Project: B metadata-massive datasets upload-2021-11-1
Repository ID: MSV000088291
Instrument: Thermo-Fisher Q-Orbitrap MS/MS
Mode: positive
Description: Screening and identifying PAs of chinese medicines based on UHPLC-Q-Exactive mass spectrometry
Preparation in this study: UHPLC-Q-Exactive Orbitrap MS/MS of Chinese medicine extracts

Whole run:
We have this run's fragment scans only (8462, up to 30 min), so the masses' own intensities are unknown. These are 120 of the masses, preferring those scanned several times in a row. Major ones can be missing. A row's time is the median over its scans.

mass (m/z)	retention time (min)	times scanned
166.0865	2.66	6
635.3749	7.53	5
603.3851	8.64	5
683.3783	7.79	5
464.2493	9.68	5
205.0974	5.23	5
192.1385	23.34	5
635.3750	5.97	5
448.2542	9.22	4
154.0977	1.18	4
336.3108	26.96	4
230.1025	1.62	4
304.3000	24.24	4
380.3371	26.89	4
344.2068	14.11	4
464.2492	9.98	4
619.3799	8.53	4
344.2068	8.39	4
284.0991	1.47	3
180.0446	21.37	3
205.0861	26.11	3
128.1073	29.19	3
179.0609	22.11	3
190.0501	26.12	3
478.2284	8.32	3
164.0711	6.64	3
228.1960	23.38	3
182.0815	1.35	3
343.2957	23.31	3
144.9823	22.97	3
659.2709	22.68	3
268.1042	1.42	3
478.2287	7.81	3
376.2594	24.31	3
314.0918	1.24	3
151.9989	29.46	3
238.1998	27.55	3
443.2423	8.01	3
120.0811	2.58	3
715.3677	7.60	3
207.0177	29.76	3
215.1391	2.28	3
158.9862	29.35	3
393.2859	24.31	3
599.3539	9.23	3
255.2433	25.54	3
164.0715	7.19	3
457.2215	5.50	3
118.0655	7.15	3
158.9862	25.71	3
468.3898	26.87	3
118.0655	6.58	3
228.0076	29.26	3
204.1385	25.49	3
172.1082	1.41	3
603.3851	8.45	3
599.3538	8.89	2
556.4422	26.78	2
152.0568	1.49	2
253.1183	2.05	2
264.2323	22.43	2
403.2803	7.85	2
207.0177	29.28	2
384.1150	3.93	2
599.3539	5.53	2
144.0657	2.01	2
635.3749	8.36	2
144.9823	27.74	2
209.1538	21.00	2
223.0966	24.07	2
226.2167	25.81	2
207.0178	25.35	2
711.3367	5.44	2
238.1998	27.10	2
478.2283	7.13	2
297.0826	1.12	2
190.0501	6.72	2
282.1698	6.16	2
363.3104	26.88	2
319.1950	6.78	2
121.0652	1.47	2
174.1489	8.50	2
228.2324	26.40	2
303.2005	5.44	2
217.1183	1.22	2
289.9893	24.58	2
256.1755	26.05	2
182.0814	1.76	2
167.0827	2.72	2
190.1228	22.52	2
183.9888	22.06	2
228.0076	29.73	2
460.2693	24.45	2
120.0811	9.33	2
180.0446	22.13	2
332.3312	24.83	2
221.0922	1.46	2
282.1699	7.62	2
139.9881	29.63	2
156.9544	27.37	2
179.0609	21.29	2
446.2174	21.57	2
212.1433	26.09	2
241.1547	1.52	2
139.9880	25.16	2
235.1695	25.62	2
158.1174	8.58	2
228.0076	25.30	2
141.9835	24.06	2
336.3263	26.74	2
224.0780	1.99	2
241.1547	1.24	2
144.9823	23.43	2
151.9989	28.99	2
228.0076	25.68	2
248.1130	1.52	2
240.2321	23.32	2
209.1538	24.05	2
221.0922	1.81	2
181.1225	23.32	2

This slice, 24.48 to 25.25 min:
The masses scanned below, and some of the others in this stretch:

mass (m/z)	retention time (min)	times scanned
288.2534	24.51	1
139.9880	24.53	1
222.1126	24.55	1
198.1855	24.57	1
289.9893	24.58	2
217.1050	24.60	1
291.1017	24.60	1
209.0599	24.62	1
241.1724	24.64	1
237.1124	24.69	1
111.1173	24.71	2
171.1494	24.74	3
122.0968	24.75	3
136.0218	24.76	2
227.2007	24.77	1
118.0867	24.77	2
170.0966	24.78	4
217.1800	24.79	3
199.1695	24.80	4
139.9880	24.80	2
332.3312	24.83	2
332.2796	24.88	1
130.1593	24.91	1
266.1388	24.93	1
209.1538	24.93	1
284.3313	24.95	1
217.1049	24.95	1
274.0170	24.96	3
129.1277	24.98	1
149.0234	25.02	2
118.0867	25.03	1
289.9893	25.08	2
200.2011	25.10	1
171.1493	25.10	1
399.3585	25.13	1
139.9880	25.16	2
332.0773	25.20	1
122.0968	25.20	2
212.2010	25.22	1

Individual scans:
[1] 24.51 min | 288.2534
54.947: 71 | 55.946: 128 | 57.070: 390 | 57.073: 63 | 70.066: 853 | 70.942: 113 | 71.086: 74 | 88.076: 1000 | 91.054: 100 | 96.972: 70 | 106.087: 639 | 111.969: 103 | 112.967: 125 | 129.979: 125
Ion C16H34NO3+, likely [M+H]+ of C16H33NO3; structure open.
Fragment ions:
106.087 C4H12NO2+
91.054 C7H7+
88.076 C4H10NO+
71.086 C5H11+
70.066 C4H8N+
57.070 C4H9+

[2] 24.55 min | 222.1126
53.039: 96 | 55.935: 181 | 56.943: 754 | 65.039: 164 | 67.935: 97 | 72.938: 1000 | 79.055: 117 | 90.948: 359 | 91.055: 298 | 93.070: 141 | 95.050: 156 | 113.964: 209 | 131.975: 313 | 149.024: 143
Tentative composition C12H16NO3+. Some main peaks are unassigned, so the spectrum may be mixed.

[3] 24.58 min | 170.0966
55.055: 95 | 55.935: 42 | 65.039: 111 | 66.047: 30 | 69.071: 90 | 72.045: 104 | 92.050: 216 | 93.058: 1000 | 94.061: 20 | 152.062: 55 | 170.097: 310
Ion formula C12H12N+; adduct and structure open. Class: Benzene and substituted derivatives.
Fragment ions:
170.097 C12H12N+ precursor
93.058 C6H7N+•
92.050 C6H6N+ (C6H6 lost)
65.039 C5H5+
55.055 C4H7+

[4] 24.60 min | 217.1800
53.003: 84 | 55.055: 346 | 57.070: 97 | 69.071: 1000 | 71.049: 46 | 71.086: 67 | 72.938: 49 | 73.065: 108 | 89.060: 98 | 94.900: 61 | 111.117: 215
Ion C12H25O3+, likely [M+H]+ of C12H24O3; structure open.
Possible structures for C12H24O3 [M+H]+ (probability):
CC(C)C(=O)OCC(C)(C)C(O)C(C)C (0.28)
(1-hydroxy-2,2,4-trimethylpentan-3-yl) 2-methylpropanoate, CC(C)C(=O)OC(C(C)C)C(C)(C)CO (0.07)
3-hydroxy-2,4,4-trimethylpentyl 2-methylpropanoate, CC(C)C(=O)OCC(C)C(O)C(C)(C)C (0.03)
CC(C)C(=O)OC(C(C)CO)C(C)(C)C (0.03)
not listed (0.59)
Fragment ions:
111.117 C8H15+
73.065 C4H9O+
71.086 C5H11+
71.049 C4H7O+
69.071 C5H9+
57.070 C4H9+
55.055 C4H7+
53.003 C3HO+

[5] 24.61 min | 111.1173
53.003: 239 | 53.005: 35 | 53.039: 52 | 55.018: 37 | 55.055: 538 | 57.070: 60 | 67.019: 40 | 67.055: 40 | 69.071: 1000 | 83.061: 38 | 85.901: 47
Ion formula C8H15+; adduct and structure open.
Fragment ions:
69.071 C5H9+ (C3H6 lost)
57.070 C4H9+ (C4H6 lost)
55.055 C4H7+ (C4H8 lost)
53.039 C4H5+ (C4H10 lost)

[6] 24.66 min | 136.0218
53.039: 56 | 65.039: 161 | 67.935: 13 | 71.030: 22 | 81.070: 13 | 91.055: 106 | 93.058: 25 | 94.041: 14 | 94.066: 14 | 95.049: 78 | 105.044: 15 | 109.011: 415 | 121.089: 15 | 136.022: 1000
Ion formula C7H6NS+; adduct and structure open. Class: Benzothiazoles.
Fragment ions:
136.022 C7H6NS+ precursor
109.011 C6H5S+ (HCN lost)
65.039 C5H5+ (C2HNS lost)

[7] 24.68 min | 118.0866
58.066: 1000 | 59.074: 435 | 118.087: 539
Ion formula C5H12NO2+; adduct and structure open. Class: Carboxylic acids and derivatives.
Fragment ions:
118.087 C5H12NO2+ precursor
58.066 C3H8N+ (C2H4O2 lost)

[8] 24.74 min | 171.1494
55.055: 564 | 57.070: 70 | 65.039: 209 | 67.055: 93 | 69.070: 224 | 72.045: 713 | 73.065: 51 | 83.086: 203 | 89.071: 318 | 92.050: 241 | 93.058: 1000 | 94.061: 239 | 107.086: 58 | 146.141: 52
Ion C9H19N2O+, likely [M+H]+ of C9H18N2O; structure open.
Possible structures for C9H18N2O [M+H]+ (probability):
3-Cyclohexyl-1,1-dimethylurea, CN(C)C(=O)NC1CCCCC1 (0.48)
not listed (0.52)
Fragment ions:
107.086 C8H11+
93.058 C6H7N+•
92.050 C6H6N+
89.071 C3H9N2O+ (C6H10 lost)
83.086 C6H11+ (C3H8N2O lost)
73.065 C4H9O+ (C5H10N2 lost)
72.045 C3H6NO+ (C6H13N lost)
69.070 C5H9+
67.055 C5H7+
65.039 C5H5+
57.070 C4H9+
55.055 C4H7+

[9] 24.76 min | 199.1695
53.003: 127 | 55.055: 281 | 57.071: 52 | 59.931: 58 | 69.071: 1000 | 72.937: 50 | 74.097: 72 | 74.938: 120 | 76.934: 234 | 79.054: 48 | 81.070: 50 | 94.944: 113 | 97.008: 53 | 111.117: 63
Ion formula C12H23O2+; adduct and structure open.
Fragment ions:
111.117 C8H15+ (C4H8O2 lost)
81.070 C6H9+
79.054 C6H7+
69.071 C5H9+
57.071 C4H9+
55.055 C4H7+
53.003 C3HO+

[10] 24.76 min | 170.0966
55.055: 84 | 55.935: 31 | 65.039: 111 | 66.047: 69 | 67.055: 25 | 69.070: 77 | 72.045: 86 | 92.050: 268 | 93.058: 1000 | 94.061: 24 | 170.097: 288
Ion formula C12H12N+; adduct and structure open. Class: Benzene and substituted derivatives.
Fragment ions:
170.097 C12H12N+ precursor
93.058 C6H7N+•
92.050 C6H6N+ (C6H6 lost)
65.039 C5H5+
55.055 C4H7+

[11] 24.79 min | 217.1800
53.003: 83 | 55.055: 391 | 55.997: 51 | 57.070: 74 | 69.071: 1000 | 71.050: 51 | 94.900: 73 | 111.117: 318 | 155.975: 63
Ion C12H25O3+, likely [M+H]+ of C12H24O3; structure open.
Possible structures for C12H24O3 [M+H]+ (probability):
CC(C)C(=O)OCC(C)(C)C(O)C(C)C (0.28)
(1-hydroxy-2,2,4-trimethylpentan-3-yl) 2-methylpropanoate, CC(C)C(=O)OC(C(C)C)C(C)(C)CO (0.07)
3-hydroxy-2,4,4-trimethylpentyl 2-methylpropanoate, CC(C)C(=O)OCC(C)C(O)C(C)(C)C (0.03)
CC(C)C(=O)OC(C(C)CO)C(C)(C)C (0.03)
not listed (0.59)
Fragment ions:
111.117 C8H15+
71.050 C4H7O+
69.071 C5H9+
57.070 C4H9+
55.055 C4H7+
53.003 C3HO+

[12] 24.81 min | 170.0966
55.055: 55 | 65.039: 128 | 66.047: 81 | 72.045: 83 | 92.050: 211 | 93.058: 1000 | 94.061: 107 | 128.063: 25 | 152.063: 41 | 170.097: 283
Ion formula C12H12N+; adduct and structure open. Class: Benzene and substituted derivatives.
Fragment ions:
170.097 C12H12N+ precursor
93.058 C6H7N+•
92.050 C6H6N+ (C6H6 lost)
65.039 C5H5+
55.055 C4H7+

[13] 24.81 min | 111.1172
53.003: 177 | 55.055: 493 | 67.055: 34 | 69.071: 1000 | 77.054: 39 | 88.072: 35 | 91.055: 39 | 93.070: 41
Ion formula C8H15+; adduct and structure open.
Fragment ions:
69.071 C5H9+ (C3H6 lost)
55.055 C4H7+ (C4H8 lost)

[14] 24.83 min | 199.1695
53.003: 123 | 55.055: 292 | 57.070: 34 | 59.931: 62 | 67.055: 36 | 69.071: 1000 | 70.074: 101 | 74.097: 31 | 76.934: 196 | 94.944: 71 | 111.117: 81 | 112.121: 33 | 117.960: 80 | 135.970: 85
Ion formula C12H23O2+; adduct and structure open.
Fragment ions:
111.117 C8H15+ (C4H8O2 lost)
69.071 C5H9+
55.055 C4H7+
53.003 C3HO+

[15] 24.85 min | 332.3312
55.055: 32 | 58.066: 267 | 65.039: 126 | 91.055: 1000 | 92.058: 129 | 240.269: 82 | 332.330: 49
[M]+ of C23H42N: Benzyl-dimethyl-tetradecylammonium, CCCCCCCCCCCCCC[N+](C)(C)Cc1ccccc1, or an isomer much like it. Class: Benzene and substituted derivatives.
Fragment ions:
332.330 C23H42N+ precursor
240.269 C16H34N+ (C7H8 lost)
91.055 C7H7+
65.039 C5H5+
58.066 C3H8N+

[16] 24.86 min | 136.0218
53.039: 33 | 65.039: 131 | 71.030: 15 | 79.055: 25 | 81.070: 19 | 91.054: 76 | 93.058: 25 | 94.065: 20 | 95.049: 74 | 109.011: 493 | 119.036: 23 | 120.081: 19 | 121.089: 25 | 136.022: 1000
Ion formula C7H6NS+; adduct and structure open. Class: Benzothiazoles.
Fragment ions:
136.022 C7H6NS+ precursor
109.011 C6H5S+ (HCN lost)
65.039 C5H5+ (C2HNS lost)

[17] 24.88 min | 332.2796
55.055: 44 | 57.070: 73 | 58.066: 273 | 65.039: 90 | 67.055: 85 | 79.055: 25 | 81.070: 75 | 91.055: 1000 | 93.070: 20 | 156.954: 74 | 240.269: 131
Ion formula C18H38NO4+; adduct and structure open. Class: Fatty Acyls.
Fragment ions:
240.269 C16H34N+ (C2H4O4 lost)
91.055 C7H7+
81.070 C6H9+
67.055 C5H7+
65.039 C5H5+
57.070 C4H9+
55.055 C4H7+

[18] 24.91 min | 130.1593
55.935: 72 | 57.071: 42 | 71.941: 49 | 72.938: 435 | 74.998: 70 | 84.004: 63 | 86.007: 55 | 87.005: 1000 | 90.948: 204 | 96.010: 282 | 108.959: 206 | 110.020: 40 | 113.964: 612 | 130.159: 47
Tentative composition C8H20N+. The call may need more than this one scan. Some main peaks are unassigned, so the spectrum may be mixed.

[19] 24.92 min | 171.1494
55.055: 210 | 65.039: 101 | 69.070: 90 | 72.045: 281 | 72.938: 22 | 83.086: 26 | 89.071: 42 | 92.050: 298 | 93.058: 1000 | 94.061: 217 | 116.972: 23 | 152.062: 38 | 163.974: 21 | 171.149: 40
Ion C9H19N2O+, likely [M+H]+ of C9H18N2O; structure open.
Possible structures for C9H18N2O [M+H]+ (probability):
3-Cyclohexyl-1,1-dimethylurea, CN(C)C(=O)NC1CCCCC1 (0.47)
not listed (0.53)
Fragment ions:
171.149 C9H19N2O+ precursor
93.058 C6H7N+•
92.050 C6H6N+
89.071 C3H9N2O+ (C6H10 lost)
72.045 C3H6NO+ (C6H13N lost)
69.070 C5H9+
65.039 C5H5+
55.055 C4H7+

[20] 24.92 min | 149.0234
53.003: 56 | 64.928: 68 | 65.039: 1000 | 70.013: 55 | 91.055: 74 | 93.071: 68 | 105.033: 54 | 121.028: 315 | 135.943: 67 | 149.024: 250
Ion formula C8H5O3+; adduct and structure open.
Fragment ions:
149.024 C8H5O3+ precursor
121.028 C7H5O2+ (CO lost)
65.039 C5H5+ (C3O3 lost)
53.003 C3HO+ (C5H4O2 lost)

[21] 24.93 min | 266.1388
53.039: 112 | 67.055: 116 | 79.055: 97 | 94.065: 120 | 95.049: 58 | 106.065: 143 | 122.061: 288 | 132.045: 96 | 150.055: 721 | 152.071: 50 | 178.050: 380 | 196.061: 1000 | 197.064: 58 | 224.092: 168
Ion formula C14H20NO4+; adduct and structure open. Class: Pyridines and derivatives.
Fragment ions:
224.092 C11H14NO4+ (C3H6 lost)
196.061 C9H10NO4+ (C5H10 lost)
178.050 C9H8NO3+ (C5H12O lost)
152.071 C8H10NO2+
150.055 C8H8NO2+
132.045 C8H6NO+
122.061 C7H8NO+
106.065 C7H8N+
95.049 C6H7O+
94.065 C6H8N+
79.055 C6H7+
67.055 C5H7+
53.039 C4H5+

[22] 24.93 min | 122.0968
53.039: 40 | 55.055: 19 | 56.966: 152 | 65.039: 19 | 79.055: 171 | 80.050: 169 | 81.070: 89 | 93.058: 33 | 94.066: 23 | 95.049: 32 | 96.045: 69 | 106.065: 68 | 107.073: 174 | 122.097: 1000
Ion formula C8H12N+; adduct and structure open. Class: Pyridines and derivatives. Possibly formed in the source.
Fragment ions:
122.097 C8H12N+ precursor
107.073 C7H9N+•
106.065 C7H8N+ (CH4 lost)
94.066 C6H8N+ (C2H4 lost)
93.058 C6H7N+•
81.070 C6H9+ (C2H3N lost)
80.050 C5H6N+ (C3H6 lost)
79.055 C6H7+ (C2H5N lost)
65.039 C5H5+ (C3H7N lost)
55.055 C4H7+ (C4H5N lost)
53.039 C4H5+ (C4H7N lost)

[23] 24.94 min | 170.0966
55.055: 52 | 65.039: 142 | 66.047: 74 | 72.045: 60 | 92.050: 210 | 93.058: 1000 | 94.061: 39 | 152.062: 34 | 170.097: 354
Ion formula C12H12N+; adduct and structure open. Class: Benzene and substituted derivatives.
Fragment ions:
170.097 C12H12N+ precursor
93.058 C6H7N+•
92.050 C6H6N+ (C6H6 lost)
65.039 C5H5+
55.055 C4H7+

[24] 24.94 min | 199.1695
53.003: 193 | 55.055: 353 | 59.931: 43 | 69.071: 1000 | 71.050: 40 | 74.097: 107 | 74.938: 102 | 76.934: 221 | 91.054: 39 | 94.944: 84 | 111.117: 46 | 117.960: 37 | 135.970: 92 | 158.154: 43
Ion formula C12H23O2+; adduct and structure open.
Fragment ions:
111.117 C8H15+ (C4H8O2 lost)
69.071 C5H9+
55.055 C4H7+
53.003 C3HO+

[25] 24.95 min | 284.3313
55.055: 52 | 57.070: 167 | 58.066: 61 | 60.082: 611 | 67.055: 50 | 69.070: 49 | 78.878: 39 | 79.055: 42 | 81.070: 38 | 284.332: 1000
Ion C19H42N+, likely [M]+ of C19H42N; structure open. Class: Organonitrogen compounds.
Possible structures for C19H42N [M]+ (probability):
cetrimonium, CCCCCCCCCCCCCCCC[N+](C)(C)C (0.17)
not listed (0.83)
Fragment ions:
284.332 C19H42N+ precursor
69.070 C5H9+
60.082 C3H10N+
58.066 C3H8N+
57.070 C4H9+
55.055 C4H7+

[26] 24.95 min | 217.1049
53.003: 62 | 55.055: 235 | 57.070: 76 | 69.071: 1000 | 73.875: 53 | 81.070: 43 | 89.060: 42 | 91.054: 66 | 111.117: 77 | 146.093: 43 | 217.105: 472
Fragments with one fitting formula: 91.054 C7H7+, 57.070 C4H9+, 55.055 C4H7+. No formula scored well. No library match.

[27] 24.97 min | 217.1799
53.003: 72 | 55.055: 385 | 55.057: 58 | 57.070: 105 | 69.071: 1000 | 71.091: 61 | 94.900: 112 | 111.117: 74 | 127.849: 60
Ion C12H25O3+, likely [M+H]+ of C12H24O3; structure open.
Possible structures for C12H24O3 [M+H]+ (probability):
CC(C)C(=O)OCC(C)(C)C(O)C(C)C (0.28)
(1-hydroxy-2,2,4-trimethylpentan-3-yl) 2-methylpropanoate, CC(C)C(=O)OC(C(C)C)C(C)(C)CO (0.07)
3-hydroxy-2,4,4-trimethylpentyl 2-methylpropanoate, CC(C)C(=O)OCC(C)C(O)C(C)(C)C (0.03)
CC(C)C(=O)OC(C(C)CO)C(C)(C)C (0.03)
not listed (0.59)
Fragment ions:
111.117 C8H15+
69.071 C5H9+
57.070 C4H9+
55.055 C4H7+
53.003 C3HO+

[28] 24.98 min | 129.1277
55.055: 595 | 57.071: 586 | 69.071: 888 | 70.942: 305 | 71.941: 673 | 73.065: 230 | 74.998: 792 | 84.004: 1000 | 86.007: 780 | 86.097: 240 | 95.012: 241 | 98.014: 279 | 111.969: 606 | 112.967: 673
Neutral losses: C4H8 to 73.065. Fragments with one fitting formula: 86.097 C5H12N+, 73.065 C4H9O+, 55.055 C4H7+. No formula scored well. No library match.

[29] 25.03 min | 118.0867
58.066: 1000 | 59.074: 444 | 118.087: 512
Ion formula C5H12NO2+; adduct and structure open. Class: Carboxylic acids and derivatives.
Fragment ions:
118.087 C5H12NO2+ precursor
58.066 C3H8N+ (C2H4O2 lost)

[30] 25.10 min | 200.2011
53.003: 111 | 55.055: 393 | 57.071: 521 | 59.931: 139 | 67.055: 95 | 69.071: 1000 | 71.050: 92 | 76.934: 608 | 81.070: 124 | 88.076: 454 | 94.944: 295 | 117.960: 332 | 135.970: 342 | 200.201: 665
Ion C12H26NO+, likely [M+H]+ of C12H25NO; structure open.
Possible structures for C12H25NO [M+H]+ (probability):
Dodecanamide, CCCCCCCCCCCC(N)=O (0.30)
not listed (0.70)
Fragment ions:
200.201 C12H26NO+ precursor
88.076 C4H10NO+
81.070 C6H9+
71.050 C4H7O+
69.071 C5H9+
67.055 C5H7+
57.071 C4H9+
55.055 C4H7+

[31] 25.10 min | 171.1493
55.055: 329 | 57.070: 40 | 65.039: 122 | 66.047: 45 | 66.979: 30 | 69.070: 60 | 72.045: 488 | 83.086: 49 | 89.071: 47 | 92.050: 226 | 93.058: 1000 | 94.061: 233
Ion C9H19N2O+, likely [M+H]+ of C9H18N2O; structure open.
Possible structures for C9H18N2O [M+H]+ (probability):
3-Cyclohexyl-1,1-dimethylurea, CN(C)C(=O)NC1CCCCC1 (0.48)
not listed (0.52)
Fragment ions:
93.058 C6H7N+•
92.050 C6H6N+
89.071 C3H9N2O+ (C6H10 lost)
83.086 C6H11+ (C3H8N2O lost)
72.045 C3H6NO+ (C6H13N lost)
69.070 C5H9+
65.039 C5H5+
55.055 C4H7+

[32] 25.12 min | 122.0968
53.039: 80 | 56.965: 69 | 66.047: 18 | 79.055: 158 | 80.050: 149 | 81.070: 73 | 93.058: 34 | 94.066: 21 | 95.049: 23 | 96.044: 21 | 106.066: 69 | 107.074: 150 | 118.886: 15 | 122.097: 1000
Ion formula C8H12N+; adduct and structure open. Class: Pyridines and derivatives.
Fragment ions:
122.097 C8H12N+ precursor
107.074 C7H9N+•
106.066 C7H8N+ (CH4 lost)
94.066 C6H8N+ (C2H4 lost)
93.058 C6H7N+•
81.070 C6H9+ (C2H3N lost)
80.050 C5H6N+ (C3H6 lost)
79.055 C6H7+ (C2H5N lost)
53.039 C4H5+ (C4H7N lost)

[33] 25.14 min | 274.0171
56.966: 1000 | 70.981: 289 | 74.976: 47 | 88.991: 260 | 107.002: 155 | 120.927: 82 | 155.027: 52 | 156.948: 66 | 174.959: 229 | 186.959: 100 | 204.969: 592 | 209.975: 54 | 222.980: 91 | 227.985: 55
Likely inorganic or metal-containing ion.

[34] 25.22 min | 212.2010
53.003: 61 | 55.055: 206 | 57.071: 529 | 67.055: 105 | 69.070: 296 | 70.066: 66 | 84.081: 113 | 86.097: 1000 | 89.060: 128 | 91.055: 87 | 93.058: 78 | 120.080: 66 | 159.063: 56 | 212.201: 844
Ion formula C13H26NO+; adduct and structure open.
Possible structures (probability):
1-piperidin-1-yloctan-1-one, CCCCCCCC(=O)N1CCCCC1 as [M+H]+ (0.08)
5-aminopentyl octanoate, CCCCCCCC(=O)OCCCCCN as [M+H-H2O]+ (0.04)
not listed (0.88)
Fragment ions:
212.201 C13H26NO+ precursor
91.055 C7H7+
86.097 C5H12N+
84.081 C5H10N+
70.066 C4H8N+
69.070 C5H9+
67.055 C5H7+
57.071 C4H9+
55.055 C4H7+
53.003 C3HO+

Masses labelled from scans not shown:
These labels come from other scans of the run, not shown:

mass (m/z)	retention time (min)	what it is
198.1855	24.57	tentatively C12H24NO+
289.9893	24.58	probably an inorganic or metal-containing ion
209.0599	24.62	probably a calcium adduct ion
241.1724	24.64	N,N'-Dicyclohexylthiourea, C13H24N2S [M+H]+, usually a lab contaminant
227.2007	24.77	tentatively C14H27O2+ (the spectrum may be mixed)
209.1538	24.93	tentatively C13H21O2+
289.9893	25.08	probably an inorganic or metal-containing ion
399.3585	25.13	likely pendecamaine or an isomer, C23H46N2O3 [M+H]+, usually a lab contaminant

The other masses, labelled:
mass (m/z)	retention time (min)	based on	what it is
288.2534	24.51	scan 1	probably C16H33NO3 [M+H]+
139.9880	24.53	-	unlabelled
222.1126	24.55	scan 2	tentatively C12H16NO3+ (the spectrum may be mixed)
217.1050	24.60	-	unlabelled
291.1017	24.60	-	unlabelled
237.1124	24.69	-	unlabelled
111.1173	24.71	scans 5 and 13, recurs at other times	C8H15+ (perhaps background, or a peak's tail)
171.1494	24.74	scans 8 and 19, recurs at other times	probably C9H18N2O [M+H]+ (perhaps background, or a peak's tail)
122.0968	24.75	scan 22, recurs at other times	C8H12N+ (perhaps background, or a peak's tail)
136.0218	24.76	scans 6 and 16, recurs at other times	C7H6NS+ (perhaps background, or a peak's tail)
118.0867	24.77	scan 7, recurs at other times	C5H12NO2+ (perhaps background, or a peak's tail)
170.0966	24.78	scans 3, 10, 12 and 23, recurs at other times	C12H12N+ (perhaps background, or a peak's tail)
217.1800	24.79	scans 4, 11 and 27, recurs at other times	probably C12H24O3 [M+H]+ (perhaps background, or a peak's tail)
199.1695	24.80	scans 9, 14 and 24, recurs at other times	C12H23O2+ (perhaps background, or a peak's tail)
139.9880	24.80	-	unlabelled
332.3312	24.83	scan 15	Benzyl-dimethyl-tetradecylammonium or an isomer, C23H42N [M]+, usually a lab contaminant
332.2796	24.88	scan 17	C18H38NO4+
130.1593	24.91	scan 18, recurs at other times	tentatively C8H20N+ (the spectrum may be mixed) (perhaps background, or a peak's tail)
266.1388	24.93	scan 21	C14H20NO4+
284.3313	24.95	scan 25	probably C19H42N [M]+
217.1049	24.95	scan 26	unlabelled
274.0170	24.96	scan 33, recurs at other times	probably an inorganic or metal-containing ion (perhaps background, or a peak's tail)
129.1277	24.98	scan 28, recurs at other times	unlabelled (perhaps background, or a peak's tail)
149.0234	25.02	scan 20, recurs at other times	C8H5O3+ (perhaps background, or a peak's tail)
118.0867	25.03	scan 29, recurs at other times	C5H12NO2+ (perhaps background, or a peak's tail)
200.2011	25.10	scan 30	probably C12H25NO [M+H]+
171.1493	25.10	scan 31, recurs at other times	probably C9H18N2O [M+H]+ (perhaps background, or a peak's tail)
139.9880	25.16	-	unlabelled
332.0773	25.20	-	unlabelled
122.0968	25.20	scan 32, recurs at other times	C8H12N+ (perhaps background, or a peak's tail)
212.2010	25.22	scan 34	C13H26NO+